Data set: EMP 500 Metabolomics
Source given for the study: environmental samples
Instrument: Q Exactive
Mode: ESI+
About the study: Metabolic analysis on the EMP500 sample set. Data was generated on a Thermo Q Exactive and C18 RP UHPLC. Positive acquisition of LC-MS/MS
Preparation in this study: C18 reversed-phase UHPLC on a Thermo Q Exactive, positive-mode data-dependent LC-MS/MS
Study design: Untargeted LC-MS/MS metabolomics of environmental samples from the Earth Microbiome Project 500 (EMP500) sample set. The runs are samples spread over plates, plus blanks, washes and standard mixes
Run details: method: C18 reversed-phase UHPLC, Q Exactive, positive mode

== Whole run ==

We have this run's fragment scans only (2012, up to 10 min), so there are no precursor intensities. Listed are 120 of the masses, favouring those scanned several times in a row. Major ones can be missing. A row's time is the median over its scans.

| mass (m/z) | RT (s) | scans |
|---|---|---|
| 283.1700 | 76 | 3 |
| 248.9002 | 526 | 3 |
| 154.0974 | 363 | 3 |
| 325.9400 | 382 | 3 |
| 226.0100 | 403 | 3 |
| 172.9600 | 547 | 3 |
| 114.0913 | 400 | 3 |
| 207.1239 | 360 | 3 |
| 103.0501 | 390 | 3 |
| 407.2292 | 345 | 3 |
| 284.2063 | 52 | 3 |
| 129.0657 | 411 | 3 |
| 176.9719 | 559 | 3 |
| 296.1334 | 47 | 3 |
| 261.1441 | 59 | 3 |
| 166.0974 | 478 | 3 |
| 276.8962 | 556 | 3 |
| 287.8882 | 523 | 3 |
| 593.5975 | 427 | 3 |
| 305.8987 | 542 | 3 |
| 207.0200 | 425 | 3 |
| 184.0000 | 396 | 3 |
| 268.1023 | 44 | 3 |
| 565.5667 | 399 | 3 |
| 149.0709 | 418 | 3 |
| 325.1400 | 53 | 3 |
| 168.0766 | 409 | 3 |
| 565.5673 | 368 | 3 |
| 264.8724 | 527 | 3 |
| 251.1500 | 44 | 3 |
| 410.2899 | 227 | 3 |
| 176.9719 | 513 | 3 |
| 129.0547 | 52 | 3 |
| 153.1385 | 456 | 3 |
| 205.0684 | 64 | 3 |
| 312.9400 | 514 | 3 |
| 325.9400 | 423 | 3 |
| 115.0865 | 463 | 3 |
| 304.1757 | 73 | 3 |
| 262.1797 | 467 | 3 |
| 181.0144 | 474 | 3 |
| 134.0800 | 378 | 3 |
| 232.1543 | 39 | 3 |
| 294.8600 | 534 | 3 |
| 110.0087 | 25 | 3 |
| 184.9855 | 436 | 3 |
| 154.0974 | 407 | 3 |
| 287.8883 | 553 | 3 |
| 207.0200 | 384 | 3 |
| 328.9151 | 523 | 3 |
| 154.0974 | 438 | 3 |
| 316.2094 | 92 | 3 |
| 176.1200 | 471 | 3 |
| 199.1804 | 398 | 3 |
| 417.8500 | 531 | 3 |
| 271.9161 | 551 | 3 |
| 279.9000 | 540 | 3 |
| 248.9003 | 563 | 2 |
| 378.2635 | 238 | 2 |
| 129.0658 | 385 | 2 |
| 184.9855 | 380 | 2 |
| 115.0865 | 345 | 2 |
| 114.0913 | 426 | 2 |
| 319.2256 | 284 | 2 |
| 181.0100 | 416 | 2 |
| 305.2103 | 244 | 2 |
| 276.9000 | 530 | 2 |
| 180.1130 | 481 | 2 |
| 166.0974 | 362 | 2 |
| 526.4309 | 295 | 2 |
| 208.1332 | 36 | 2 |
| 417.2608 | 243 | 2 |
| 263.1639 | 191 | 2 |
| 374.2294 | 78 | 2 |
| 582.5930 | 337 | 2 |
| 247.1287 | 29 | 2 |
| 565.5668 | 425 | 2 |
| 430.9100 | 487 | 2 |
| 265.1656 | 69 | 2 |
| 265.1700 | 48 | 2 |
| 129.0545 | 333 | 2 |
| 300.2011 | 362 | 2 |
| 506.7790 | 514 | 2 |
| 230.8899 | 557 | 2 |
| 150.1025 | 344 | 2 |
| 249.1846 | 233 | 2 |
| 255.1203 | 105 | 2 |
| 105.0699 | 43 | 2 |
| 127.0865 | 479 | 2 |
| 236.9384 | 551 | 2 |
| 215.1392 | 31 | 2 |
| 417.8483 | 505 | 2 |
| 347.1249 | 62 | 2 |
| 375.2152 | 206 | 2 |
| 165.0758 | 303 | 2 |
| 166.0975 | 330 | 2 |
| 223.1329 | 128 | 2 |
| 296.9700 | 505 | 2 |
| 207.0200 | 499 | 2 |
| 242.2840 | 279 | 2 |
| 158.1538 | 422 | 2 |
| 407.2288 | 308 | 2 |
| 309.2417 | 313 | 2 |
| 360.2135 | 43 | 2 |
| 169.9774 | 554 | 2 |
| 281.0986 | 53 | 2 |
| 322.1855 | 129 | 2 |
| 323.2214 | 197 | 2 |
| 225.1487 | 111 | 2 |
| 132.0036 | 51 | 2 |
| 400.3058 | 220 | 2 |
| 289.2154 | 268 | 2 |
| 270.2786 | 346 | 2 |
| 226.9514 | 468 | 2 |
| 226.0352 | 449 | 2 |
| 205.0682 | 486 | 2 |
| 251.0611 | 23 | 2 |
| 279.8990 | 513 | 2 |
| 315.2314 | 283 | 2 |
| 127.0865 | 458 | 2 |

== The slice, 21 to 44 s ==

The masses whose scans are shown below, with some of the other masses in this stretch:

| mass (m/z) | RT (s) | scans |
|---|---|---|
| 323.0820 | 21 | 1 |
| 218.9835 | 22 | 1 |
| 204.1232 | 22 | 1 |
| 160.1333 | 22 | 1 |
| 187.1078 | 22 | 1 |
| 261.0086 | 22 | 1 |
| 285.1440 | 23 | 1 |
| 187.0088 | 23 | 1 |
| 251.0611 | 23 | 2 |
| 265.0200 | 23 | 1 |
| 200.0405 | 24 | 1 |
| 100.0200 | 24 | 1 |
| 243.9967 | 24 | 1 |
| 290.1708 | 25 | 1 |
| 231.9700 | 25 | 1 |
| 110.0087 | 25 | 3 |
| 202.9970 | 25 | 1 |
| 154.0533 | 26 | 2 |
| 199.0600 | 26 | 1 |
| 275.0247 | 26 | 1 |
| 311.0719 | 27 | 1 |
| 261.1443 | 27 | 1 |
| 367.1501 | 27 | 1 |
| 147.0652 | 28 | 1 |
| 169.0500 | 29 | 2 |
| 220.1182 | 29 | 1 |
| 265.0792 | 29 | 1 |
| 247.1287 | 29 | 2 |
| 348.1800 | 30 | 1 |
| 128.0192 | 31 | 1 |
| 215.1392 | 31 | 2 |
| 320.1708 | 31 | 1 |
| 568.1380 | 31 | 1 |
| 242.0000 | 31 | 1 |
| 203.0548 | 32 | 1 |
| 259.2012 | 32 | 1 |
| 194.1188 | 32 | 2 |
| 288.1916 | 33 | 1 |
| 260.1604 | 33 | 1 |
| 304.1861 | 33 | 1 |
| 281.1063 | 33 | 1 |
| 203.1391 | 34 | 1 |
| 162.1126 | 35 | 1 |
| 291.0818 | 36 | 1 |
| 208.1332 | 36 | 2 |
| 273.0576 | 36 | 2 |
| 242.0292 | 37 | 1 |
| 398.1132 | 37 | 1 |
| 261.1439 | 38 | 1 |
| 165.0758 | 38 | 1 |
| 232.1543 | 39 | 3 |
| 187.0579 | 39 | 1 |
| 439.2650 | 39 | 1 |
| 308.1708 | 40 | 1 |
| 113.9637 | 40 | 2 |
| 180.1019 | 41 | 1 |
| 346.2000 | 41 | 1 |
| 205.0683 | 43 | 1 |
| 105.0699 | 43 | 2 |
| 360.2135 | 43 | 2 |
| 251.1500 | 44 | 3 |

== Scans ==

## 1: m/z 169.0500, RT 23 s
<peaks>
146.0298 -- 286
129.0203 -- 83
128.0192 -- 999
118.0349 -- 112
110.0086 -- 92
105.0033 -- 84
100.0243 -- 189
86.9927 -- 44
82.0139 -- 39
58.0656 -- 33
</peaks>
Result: Tentative composition C8H9O4+. A better scan would help confirm this. Some main peaks are unassigned, so the spectrum may be mixed.

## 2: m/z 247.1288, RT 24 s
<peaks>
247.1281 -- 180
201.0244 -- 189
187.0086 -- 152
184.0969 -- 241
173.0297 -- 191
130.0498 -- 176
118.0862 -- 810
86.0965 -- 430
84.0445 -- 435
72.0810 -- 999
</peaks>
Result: Tentatively gamma-glutamylvaline, CC(C)C(NC(=O)CCC(N)C(=O)O)C(=O)O (C10H18N2O5, [M+H]+). Confidence 0.65. Class: Carboxylic acids and derivatives.
Peak formulas, by exact mass: 72.0810 C4H10N+ (loss of C6H9NO5); 84.0445 C4H6NO+ (loss of C6H13NO4); 86.0965 C5H12N+ (loss of C5H7NO5); 118.0862 C5H12NO2+ (loss of C5H7NO3); 130.0498 C5H8NO3+ (loss of C5H11NO2); 184.0969 C9H14NO3+ (loss of CH5NO2); 247.1281 C10H19N2O5+ (precursor)
Possible structures for C10H18N2O5 [M+H]+ (probability): gamma-glutamylvaline, CC(C)C(NC(=O)CCC(N)C(=O)O)C(=O)O (65%); 2-amino-5-[[(1S)-1-carboxybutyl]amino]-5-oxopentanoic acid, CCCC(NC(=O)CCC(N)C(=O)O)C(=O)O (4%); something else (31%)

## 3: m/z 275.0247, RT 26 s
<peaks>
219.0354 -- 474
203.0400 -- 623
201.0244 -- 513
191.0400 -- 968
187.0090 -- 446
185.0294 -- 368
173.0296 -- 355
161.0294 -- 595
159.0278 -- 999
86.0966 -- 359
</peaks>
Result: Neutral losses: C2H2O3 to 201.0244.

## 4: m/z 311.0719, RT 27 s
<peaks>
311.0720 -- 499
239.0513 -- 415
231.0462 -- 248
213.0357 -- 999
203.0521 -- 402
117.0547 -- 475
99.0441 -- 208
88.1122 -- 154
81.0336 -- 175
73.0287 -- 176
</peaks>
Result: Tentative formulas, best first: C9H15N2O10+, score 0.89; C10H19N2O5S2+, score 0.08. The first would be C9H14N2O10 as [M+H]+. Under C9H15N2O10+: assigned ions: 239.0513 C6H11N2O8+, 231.0462 C4H11N2O9+, 213.0357 C4H9N2O8+, 203.0521 C3H11N2O8+, 117.0547 C5H9O3+, 99.0441 C5H7O2+, 81.0336 C5H5O+, 73.0287 C3H5O2+.

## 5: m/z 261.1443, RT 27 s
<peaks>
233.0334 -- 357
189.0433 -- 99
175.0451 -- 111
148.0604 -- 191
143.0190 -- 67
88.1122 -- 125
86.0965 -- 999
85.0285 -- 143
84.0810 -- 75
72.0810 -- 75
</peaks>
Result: Likely formula C11H20N2O5 ([M+H]+, ion C11H21N2O5+). Confidence 0.88.
Peak formulas, by exact mass: 72.0810 C4H10N+ (loss of C7H11NO5); 84.0810 C5H10N+ (loss of C6H11NO5); 85.0285 C4H5O2+ (loss of C7H16N2O3); 86.0965 C5H12N+ (loss of C6H9NO5); 88.1122 C5H14N+ (loss of C6H7NO5); 148.0604 C5H10NO4+ (loss of C6H11NO)
Possible structures for C11H20N2O5 [M+H]+ (probability): Leu-Glu, CC(C)CC(N)C(=O)NC(CCC(=O)O)C(=O)O (14%); something else (86%)

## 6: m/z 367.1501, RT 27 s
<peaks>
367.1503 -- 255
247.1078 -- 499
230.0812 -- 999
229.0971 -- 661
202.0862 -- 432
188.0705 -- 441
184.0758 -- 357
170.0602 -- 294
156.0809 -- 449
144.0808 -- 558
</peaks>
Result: Tentative formulas, best first: C17H23N2O7+, score 0.83. The first would be C17H22N2O7 as [M+H]+. Under C17H23N2O7+: assigned ions: 247.1078 C13H15N2O3+, 230.0812 C13H12NO3+, 229.0971 C13H13N2O2+, 202.0862 C12H12NO2+, 188.0705 C11H10NO2+, 184.0758 C12H10NO+, 170.0602 C11H8NO+, 156.0809 C11H10N+, 144.0808 C10H10N+.

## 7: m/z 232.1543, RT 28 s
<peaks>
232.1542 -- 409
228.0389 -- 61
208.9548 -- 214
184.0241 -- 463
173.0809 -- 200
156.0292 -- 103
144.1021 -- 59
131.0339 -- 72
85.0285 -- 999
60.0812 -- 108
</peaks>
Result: Fragments are those of a acylcarnitine. Mass fits CAR 4:0, C11H21NO4, as [M+H]+. The spectrum gives chain length, not branching or attachment site.
Peak formulas, by exact mass: 60.0812 C3H10N+ (loss of C8H12O4); 85.0285 C4H5O2+ (loss of C7H17NO2); 131.0339 C5H7O4+ (loss of C6H15N); 144.1021 C7H14NO2+ (loss of C4H8O2); 173.0809 C8H13O4+ (loss of C3H9N); 232.1542 C11H22NO4+ (precursor)

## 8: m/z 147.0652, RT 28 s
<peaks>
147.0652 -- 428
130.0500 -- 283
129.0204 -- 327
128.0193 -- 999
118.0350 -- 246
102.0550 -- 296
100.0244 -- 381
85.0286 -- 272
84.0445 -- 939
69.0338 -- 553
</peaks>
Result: Composition C6H11O4+; not identified further. Some main peaks are unassigned, so the spectrum may be mixed.

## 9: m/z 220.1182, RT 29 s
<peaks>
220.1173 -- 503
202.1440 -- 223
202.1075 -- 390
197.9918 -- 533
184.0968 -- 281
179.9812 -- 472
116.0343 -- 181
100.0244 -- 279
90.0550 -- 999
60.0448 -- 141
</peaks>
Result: Likely formula C9H17NO5 ([M+H]+, ion C9H18NO5+). Confidence 0.99.
Peak formulas, by exact mass: 60.0448 C2H6NO+ (loss of C7H12O4); 90.0550 C3H8NO2+ (loss of C6H10O3); 116.0343 C4H6NO3+ (loss of C5H12O2); 184.0968 C9H14NO3+ (loss of 2 H2O); 202.1075 C9H16NO4+ (loss of H2O); 220.1173 C9H18NO5+ (precursor)
Possible structures for C9H17NO5 [M+H]+ (probability): pantothenic acid, CC(C)(CO)C(O)C(=O)NCCC(=O)O (17%); CC(C)(CO)C(O)C(=O)OCCC(N)=O (4%); something else (79%)

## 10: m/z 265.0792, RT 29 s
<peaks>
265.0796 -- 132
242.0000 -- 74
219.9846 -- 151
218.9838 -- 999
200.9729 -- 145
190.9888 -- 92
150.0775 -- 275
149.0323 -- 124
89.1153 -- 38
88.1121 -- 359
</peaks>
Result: Composition C10H14N2NaO5+; not identified further. A better scan would help confirm this. Some main peaks are unassigned, so the spectrum may be mixed.

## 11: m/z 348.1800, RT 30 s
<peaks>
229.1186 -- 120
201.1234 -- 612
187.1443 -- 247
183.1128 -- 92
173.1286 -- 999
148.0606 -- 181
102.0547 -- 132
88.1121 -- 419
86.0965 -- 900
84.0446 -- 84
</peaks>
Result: Tentative composition C19H26NO5+. A better scan would help confirm this. Some main peaks are unassigned, so the spectrum may be mixed.

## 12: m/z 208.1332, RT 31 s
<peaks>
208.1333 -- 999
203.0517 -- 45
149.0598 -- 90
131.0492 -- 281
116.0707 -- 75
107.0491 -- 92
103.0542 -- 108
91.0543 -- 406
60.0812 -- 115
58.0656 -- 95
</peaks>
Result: Composition C12H18NO2+; not identified further. Confidence 1.00.
Peak formulas, by exact mass: 58.0656 C3H8N+ (loss of C9H10O2); 60.0812 C3H10N+ (loss of C9H8O2); 91.0543 C7H7+ (loss of C5H11NO2); 103.0542 C8H7+ (loss of C4H11NO2); 107.0491 C7H7O+ (loss of C5H11NO); 116.0707 C5H10NO2+ (loss of C7H8); 131.0492 C9H7O+; 149.0598 C9H9O2+ (loss of C3H9N); 208.1333 C12H18NO2+ (precursor)

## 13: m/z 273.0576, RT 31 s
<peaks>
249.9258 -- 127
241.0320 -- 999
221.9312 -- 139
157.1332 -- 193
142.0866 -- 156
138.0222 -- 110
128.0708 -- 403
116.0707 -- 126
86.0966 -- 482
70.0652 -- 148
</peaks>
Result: Neutral losses: CH4O to 241.0320. Fragments with one fitting formula: 70.0652 C4H8N+. Tentative formulas, best first: C7H17N2O5S2+, score 0.10.

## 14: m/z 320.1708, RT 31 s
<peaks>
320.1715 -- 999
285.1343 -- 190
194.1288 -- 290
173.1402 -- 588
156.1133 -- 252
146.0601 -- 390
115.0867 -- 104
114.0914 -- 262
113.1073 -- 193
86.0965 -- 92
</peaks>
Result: Tentative composition C15H22N5O3+. Confidence 0.59.
Peak formulas, by exact mass: 86.0965 C5H12N+; 113.1073 C6H13N2+; 114.0914 C6H12NO+; 115.0867 C5H11N2O+; 146.0601 C9H8NO+ (loss of C6H14N4O2); 156.1133 C7H14N3O+ (loss of C8H8N2O2); 173.1402 C7H17N4O+ (loss of C8H5NO2); 194.1288 C10H16N3O+ (loss of C5H6N2O2); 285.1343 C15H17N4O2+ (loss of H2O + NH3); 320.1715 C15H22N5O3+ (precursor)
Possible structures for C15H21N5O3 [M+H]+ (probability): 7-deoxy-desulfo-cylindrospermopsin, CC1C(O)CC2CC(Cc3cc(=O)[nH]c(=O)[nH]3)NC3=NCC1N32 (10%); N=C(N)NCCCCNC(=O)CC12OC1(O)Nc1ccccc12 (in silico) (5%); something else (85%)

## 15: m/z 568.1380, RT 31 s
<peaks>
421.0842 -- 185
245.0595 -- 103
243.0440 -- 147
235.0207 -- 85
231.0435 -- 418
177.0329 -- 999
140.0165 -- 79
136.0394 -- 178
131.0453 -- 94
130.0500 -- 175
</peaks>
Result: Fragments with one fitting formula: 130.0500 C5H8NO3+. Tentative formulas, best first: C27H26N3O9S+, score 0.14.

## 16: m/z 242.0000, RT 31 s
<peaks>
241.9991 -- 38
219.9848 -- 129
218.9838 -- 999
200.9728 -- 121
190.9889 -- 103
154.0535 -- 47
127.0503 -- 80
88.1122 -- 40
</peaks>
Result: Reads as inorganic or metal-containing ion. Confidence 0.80.

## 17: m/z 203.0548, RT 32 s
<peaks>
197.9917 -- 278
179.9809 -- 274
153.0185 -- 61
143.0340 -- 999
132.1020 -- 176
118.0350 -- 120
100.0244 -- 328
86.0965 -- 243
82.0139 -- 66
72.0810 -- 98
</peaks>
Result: Neutral losses: C2H4O2 to 143.0340.

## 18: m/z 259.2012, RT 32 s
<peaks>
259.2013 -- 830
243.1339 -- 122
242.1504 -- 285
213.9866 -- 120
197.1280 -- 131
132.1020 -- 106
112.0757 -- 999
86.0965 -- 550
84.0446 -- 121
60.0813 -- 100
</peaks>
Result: Composition C13H27N2O3+; not identified further. Confidence 1.00.
Peak formulas, by exact mass: 60.0813 C3H10N+ (loss of C10H17NO3); 84.0446 C4H6NO+ (loss of C9H21NO2); 86.0965 C5H12N+ (loss of C8H15NO3); 112.0757 C6H10NO+ (loss of C7H17NO2); 132.1020 C6H14NO2+ (loss of C7H13NO); 197.1280 C10H17N2O2+; 259.2013 C13H27N2O3+ (precursor)

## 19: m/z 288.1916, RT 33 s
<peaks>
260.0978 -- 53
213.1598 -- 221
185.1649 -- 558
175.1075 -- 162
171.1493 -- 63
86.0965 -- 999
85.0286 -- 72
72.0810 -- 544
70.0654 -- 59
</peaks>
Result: Likely formula C13H25N3O4 ([M+H]+, ion C13H26N3O4+). Confidence 0.99. Class: Polypeptides.
Peak formulas, by exact mass: 70.0654 C4H8N+; 72.0810 C4H10N+; 85.0286 C4H5O2+; 86.0965 C5H12N+; 171.1493 C9H19N2O+ (loss of C4H7NO3); 175.1075 C7H15N2O3+ (loss of C6H11NO); 185.1649 C10H21N2O+ (loss of C3H5NO3); 213.1598 C11H21N2O2+ (loss of C2H5NO2)
Possible structures for C13H25N3O4 [M+H]+ (probability): Ile-Val-Gly, CCC(C)C(N)C(=O)NC(C(=O)NCC(=O)O)C(C)C (43%); Val-Ile-Gly, CCC(C)C(NC(=O)C(N)C(C)C)C(=O)NCC(=O)O (4%); something else (53%)

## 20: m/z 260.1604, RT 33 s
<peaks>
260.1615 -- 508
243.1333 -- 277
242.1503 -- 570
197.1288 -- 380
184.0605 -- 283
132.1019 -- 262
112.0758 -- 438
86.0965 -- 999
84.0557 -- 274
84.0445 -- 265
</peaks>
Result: Likely formula C11H21N3O4 ([M+H]+, ion C11H22N3O4+). Confidence 0.93.
Peak formulas, by exact mass: 84.0445 C4H6NO+ (loss of C7H16N2O3); 84.0557 C3H6N3+ (loss of C8H16O4); 86.0965 C5H12N+ (loss of C6H10N2O4); 112.0758 C6H10NO+ (loss of C5H12N2O3); 132.1019 C6H14NO2+ (loss of C5H8N2O2); 197.1288 C10H17N2O2+ (loss of CH5NO2); 242.1503 C11H20N3O3+ (loss of H2O); 243.1333 C11H19N2O4+ (loss of NH3); 260.1615 C11H22N3O4+ (precursor)
Possible structures for C11H21N3O4 [M+H]+ (probability): Gln-Ile, CCC(C)C(NC(=O)C(N)CCC(N)=O)C(=O)O (10%); Gln-Leu, CC(C)CC(NC(=O)C(N)CCC(N)=O)C(=O)O (6%); something else (84%)

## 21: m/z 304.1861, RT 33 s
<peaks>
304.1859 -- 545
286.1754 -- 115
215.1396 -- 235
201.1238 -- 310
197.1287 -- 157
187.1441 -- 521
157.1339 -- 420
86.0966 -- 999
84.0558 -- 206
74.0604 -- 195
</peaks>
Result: Likely formula C13H25N3O5 ([M+H]+, ion C13H26N3O5+). Confidence 0.95. Class: Polypeptides.
Peak formulas, by exact mass: 74.0604 C3H8NO+; 84.0558 C3H6N3+; 86.0966 C5H12N+; 157.1339 C8H17N2O+ (loss of C5H9NO4); 187.1441 C9H19N2O2+ (loss of C4H7NO3); 197.1287 C10H17N2O2+ (loss of C3H9NO3); 201.1238 C9H17N2O3+ (loss of C4H9NO2); 215.1396 C10H19N2O3+ (loss of C3H7NO2); 286.1754 C13H24N3O4+ (loss of H2O); 304.1859 C13H26N3O5+ (precursor)
Possible structures for C13H25N3O5 [M+H]+ (probability): Leu-Ala-Thr, CC(C)CC(N)C(=O)NC(C)C(=O)NC(C(=O)O)C(C)O (11%); something else (89%)

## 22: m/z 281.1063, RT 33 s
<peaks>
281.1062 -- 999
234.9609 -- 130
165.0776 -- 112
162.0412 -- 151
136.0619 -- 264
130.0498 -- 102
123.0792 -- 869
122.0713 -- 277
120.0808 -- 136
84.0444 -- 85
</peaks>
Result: Tentatively Cc1ncc(Cn2c(C)c(CCO)sc2=O)c(N)n1 (C12H16N4O2S, [M+H]+). A better scan would help confirm this. Confidence 0.60.
Peak formulas, by exact mass: 84.0444 C4H6NO+ (loss of C8H11N3OS); 120.0808 C8H10N+ (loss of C4H7N3O2S); 122.0713 C6H8N3+ (loss of C6H9NO2S); 123.0792 C6H9N3+•; 165.0776 C7H9N4O+ (loss of C5H8OS); 281.1062 C12H17N4O2S+ (precursor)
Possible structures for C12H16N4O2S [M+H]+ (probability): Cc1ncc(Cn2c(C)c(CCO)sc2=O)c(N)n1 (60%); something else (40%)

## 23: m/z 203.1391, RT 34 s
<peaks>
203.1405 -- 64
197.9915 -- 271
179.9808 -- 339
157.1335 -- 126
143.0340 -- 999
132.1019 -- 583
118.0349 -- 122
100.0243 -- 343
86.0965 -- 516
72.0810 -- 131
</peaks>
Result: Likely formula C9H18N2O3 ([M+H]+, ion C9H19N2O3+). Some main peaks are unassigned, so the spectrum may be mixed.

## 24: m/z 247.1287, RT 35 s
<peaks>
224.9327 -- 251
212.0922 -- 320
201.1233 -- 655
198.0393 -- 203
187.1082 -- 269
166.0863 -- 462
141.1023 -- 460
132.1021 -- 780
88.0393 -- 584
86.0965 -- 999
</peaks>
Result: [M+H]+ of C10H18N2O5. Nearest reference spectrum aspartylleucine, CC(C)CC(NC(=O)C(N)CC(=O)O)C(=O)O; the fit is partial, so an isomer is as likely.
Peak formulas, by exact mass: 86.0965 C5H12N+ (loss of C5H7NO5); 88.0393 C3H6NO2+ (loss of C7H13NO3); 132.1021 C6H14NO2+ (loss of C4H5NO3); 141.1023 C7H13N2O+ (loss of C3H6O4); 166.0863 C9H12NO2+; 187.1082 C8H15N2O3+ (loss of C2H4O2); 201.1233 C9H17N2O3+ (loss of CH2O2); 212.0922 C10H14NO4+ (loss of H2O + NH3)

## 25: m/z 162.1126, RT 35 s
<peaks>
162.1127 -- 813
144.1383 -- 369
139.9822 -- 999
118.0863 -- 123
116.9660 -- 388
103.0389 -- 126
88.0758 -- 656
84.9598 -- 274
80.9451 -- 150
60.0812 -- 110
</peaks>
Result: Composition C7H16NO3+; not identified further. Some main peaks are unassigned, so the spectrum may be mixed.

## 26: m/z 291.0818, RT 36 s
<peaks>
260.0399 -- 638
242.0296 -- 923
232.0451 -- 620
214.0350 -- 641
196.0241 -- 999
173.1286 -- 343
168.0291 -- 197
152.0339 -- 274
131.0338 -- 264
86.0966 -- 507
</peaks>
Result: Composition C10H15N2O8+; not identified further. Confidence 0.98.
Peak formulas, by exact mass: 86.0966 C5H12N+; 131.0338 C5H7O4+ (loss of C5H8N2O4); 152.0339 C7H6NO3+ (loss of C3H9NO5); 168.0291 C7H6NO4+ (loss of C3H9NO4); 196.0241 C8H6NO5+; 214.0350 C8H8NO6+ (loss of C2H7NO2); 232.0451 C8H10NO7+ (loss of C2H5NO); 242.0296 C9H8NO7+; 260.0399 C9H10NO8+ (loss of CH5N)

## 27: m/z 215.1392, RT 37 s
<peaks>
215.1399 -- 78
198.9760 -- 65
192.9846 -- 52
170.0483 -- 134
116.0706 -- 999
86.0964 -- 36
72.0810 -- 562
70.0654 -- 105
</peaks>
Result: Neutral formula C10H18N2O3 ([M+H]+); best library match Valylproline, SMILES CC(C)C(N)C(=O)N1CCCC1C(=O)O. A positional isomer or stereoisomer could give the same spectrum.
Peak formulas, by exact mass: 70.0654 C4H8N+ pyrrolinium (proline/pyrrolidine immonium); 72.0810 C4H10N+ valine immonium; 86.0964 C5H12N+ (loss of C5H7NO3); 116.0706 C5H10NO2+ (piece *N1CCCC1C(=O)O); 215.1399 C10H19N2O3+ (precursor)

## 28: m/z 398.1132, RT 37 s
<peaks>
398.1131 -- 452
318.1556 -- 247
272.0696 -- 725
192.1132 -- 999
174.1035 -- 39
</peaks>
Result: Neutral losses: SO3 to 318.1556.

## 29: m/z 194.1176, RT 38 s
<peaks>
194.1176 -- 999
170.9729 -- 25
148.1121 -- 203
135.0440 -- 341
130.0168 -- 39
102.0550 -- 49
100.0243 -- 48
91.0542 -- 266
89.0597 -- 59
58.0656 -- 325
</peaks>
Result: Likely formula C11H15NO2 ([M+H]+, ion C11H16NO2+). Confidence 0.86.
Peak formulas, by exact mass: 58.0656 C3H8N+ (loss of C8H8O2); 91.0542 C7H7+ (loss of C4H9NO2); 102.0550 C4H8NO2+ (loss of C7H8); 135.0440 C8H7O2+ (loss of C3H9N); 148.1121 C10H14N+ (loss of CH2O2); 194.1176 C11H16NO2+ (precursor)

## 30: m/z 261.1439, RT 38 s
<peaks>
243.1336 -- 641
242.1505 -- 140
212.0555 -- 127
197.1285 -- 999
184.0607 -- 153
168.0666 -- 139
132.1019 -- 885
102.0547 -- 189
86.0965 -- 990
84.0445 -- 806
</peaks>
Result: Likely formula C11H20N2O5 ([M+H]+, ion C11H21N2O5+). Confidence 0.96. Class: Carboxylic acids and derivatives.
Peak formulas, by exact mass: 84.0445 C4H6NO+ (loss of C7H15NO4); 86.0965 C5H12N+ (loss of C6H9NO5); 102.0547 C4H8NO2+ (loss of C7H13NO3); 132.1019 C6H14NO2+ (loss of C5H7NO3); 168.0666 C8H10NO3+; 184.0607 C8H10NO4+; 197.1285 C10H17N2O2+ (loss of CH2O2 + H2O); 243.1336 C11H19N2O4+ (loss of H2O)
Possible structures for C11H20N2O5 [M+H]+ (probability): glutamylisoleucine, CCC(C)C(NC(=O)C(N)CCC(=O)O)C(=O)O (43%); Glu-Leu, CC(C)CC(NC(=O)C(N)CCC(=O)O)C(=O)O (3%); gamma-Glu-Ile, CCC(C)C(NC(=O)CCC(N)C(=O)O)C(=O)O (3%); something else (51%)

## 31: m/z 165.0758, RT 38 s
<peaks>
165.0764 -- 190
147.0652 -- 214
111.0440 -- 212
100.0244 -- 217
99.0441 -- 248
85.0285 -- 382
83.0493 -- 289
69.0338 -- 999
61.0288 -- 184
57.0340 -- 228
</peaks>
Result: Composition C6H13O5+; not identified further. Confidence 1.00.
Peak formulas, by exact mass: 57.0340 C3H5O+ (loss of C3H8O4); 61.0288 C2H5O2+ (loss of C4H8O3); 69.0338 C4H5O+; 83.0493 C5H7O+; 85.0285 C4H5O2+; 99.0441 C5H7O2+; 111.0440 C6H7O2+ (loss of 3 H2O); 147.0652 C6H11O4+ (loss of H2O); 165.0764 C6H13O5+ (precursor)

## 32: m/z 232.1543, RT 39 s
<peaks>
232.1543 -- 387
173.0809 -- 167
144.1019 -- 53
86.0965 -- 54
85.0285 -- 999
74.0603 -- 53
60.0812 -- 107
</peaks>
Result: CAR 4:0, C11H22NO4, [M]+ (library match).
Peak formulas, by exact mass: 60.0812 C3H10N+ (loss of C8H12O4); 85.0285 C4H5O2+ (loss of C7H17NO2); 144.1019 C7H14NO2+ (loss of C4H8O2); 173.0809 C8H13O4+ (loss of C3H9N); 232.1543 C11H22NO4+ (precursor)

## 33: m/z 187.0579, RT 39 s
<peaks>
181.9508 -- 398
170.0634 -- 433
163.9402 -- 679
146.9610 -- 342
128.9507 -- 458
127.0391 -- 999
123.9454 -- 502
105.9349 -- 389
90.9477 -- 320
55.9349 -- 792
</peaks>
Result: Tentative composition C6H12NaO5+. Another ion of the same compound would help confirm this. Some main peaks are unassigned, so the spectrum may be mixed.

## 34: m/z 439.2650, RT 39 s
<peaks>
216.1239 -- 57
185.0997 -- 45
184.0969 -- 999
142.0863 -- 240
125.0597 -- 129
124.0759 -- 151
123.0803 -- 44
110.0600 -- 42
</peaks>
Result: Tentative formulas, best first: C19H39N2O9+, score 0.32.

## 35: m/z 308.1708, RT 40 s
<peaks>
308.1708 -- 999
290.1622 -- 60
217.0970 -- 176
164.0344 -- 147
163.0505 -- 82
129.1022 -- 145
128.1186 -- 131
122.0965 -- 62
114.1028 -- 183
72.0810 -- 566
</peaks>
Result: Tentative composition C13H26NO7+. A better scan would help confirm this. Confidence 0.67.
Peak formulas, by exact mass: 72.0810 C4H10N+; 122.0965 C8H12N+; 164.0344 C8H6NO3+; 308.1708 C13H26NO7+ (precursor)

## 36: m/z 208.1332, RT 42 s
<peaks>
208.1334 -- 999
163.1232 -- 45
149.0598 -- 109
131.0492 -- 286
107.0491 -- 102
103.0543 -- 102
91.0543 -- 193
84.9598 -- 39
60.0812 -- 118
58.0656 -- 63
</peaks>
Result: Composition C12H18NO2+; not identified further. Confidence 1.00.
Peak formulas, by exact mass: 58.0656 C3H8N+ (loss of C9H10O2); 60.0812 C3H10N+ (loss of C9H8O2); 91.0543 C7H7+ (loss of C5H11NO2); 103.0543 C8H7+ (loss of C4H11NO2); 107.0491 C7H7O+ (loss of C5H11NO); 131.0492 C9H7O+; 149.0598 C9H9O2+ (loss of C3H9N); 208.1334 C12H18NO2+ (precursor)

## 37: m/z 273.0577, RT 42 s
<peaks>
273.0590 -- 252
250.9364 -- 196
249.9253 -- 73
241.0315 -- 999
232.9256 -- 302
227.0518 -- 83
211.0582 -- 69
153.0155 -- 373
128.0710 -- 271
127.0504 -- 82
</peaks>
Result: Likely formula C9H14O8 ([M+Na]+, ion C9H14NaO8+). Another ion of the same compound would help confirm this. Confidence 0.90.
Peak formulas, by exact mass: 153.0155 C5H6NaO4+ (loss of C4H8O4); 211.0582 C8H12NaO5+ (loss of CH2O3); 227.0518 C8H12NaO6+ (loss of CH2O2); 241.0315 C8H10NaO7+ (loss of CH4O); 273.0590 C9H14NaO8+ (precursor)

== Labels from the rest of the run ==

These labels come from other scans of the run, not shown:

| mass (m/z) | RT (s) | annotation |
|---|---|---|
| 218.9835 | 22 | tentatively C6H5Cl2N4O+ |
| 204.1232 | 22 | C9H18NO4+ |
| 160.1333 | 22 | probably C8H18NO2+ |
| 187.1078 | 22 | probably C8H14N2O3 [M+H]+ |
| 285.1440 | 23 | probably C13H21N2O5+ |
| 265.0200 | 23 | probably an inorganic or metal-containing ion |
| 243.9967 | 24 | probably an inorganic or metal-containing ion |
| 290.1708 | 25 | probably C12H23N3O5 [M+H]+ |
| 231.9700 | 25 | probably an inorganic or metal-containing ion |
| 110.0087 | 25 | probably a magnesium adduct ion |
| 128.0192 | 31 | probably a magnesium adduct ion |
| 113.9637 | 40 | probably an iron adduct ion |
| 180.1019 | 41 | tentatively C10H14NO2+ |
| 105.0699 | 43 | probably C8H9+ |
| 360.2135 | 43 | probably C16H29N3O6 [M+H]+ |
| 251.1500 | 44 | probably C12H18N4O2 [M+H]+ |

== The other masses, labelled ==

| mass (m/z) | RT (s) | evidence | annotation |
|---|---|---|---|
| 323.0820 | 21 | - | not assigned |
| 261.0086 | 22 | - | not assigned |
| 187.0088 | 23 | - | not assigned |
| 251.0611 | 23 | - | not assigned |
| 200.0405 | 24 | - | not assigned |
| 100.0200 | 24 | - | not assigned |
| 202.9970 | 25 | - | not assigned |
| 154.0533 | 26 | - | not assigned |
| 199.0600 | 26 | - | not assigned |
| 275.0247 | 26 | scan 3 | not assigned |
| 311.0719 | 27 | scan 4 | not assigned |
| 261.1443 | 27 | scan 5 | probably C11H20N2O5 [M+H]+ |
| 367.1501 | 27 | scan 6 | not assigned |
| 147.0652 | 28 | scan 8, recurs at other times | probably C6H11O4+ (the spectrum may be mixed) (perhaps background, or a peak's tail) |
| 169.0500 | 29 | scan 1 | tentatively C8H9O4+ (the spectrum may be mixed) |
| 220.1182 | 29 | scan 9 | probably C9H17NO5 [M+H]+ |
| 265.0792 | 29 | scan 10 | probably C10H14N2NaO5+ (the spectrum may be mixed) |
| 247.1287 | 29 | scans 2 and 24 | tentatively gamma-glutamylvaline, C10H18N2O5 [M+H]+ |
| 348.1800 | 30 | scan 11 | tentatively C19H26NO5+ (the spectrum may be mixed) |
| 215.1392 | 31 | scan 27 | putatively Valylproline, C10H18N2O3 [M+H]+ |
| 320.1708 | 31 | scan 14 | tentatively C15H22N5O3+ |
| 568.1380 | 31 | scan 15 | not assigned |
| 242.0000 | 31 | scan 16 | probably an inorganic or metal-containing ion |
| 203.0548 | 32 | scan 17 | not assigned |
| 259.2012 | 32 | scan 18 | C13H27N2O3+ |
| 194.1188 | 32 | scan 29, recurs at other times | probably C11H15NO2 [M+H]+ (perhaps background, or a peak's tail) |
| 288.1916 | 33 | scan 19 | probably C13H25N3O4 [M+H]+ |
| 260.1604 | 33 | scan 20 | probably C11H21N3O4 [M+H]+ |
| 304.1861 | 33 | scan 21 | probably C13H25N3O5 [M+H]+ |
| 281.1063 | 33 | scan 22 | tentatively Cc1ncc(Cn2c(C)c(CCO)sc2=O)c(N)n1, C12H16N4O2S [M+H]+ |
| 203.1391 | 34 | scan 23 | probably C9H18N2O3 [M+H]+ (the spectrum may be mixed) |
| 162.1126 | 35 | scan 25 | probably C7H16NO3+ (the spectrum may be mixed) |
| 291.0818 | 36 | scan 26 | C10H15N2O8+ |
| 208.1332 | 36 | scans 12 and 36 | C12H18NO2+ |
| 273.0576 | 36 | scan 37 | probably C9H14O8 [M+Na]+ |
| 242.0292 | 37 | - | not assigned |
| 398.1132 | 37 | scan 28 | not assigned |
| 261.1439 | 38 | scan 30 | probably C11H20N2O5 [M+H]+ |
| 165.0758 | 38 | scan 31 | C6H13O5+ |
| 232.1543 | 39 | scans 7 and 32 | CAR 4:0, C11H21NO4 [M+H]+ |
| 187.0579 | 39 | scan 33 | tentatively C6H12NaO5+ (the spectrum may be mixed) |
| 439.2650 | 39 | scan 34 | not assigned |
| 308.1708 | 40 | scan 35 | tentatively C13H26NO7+ |
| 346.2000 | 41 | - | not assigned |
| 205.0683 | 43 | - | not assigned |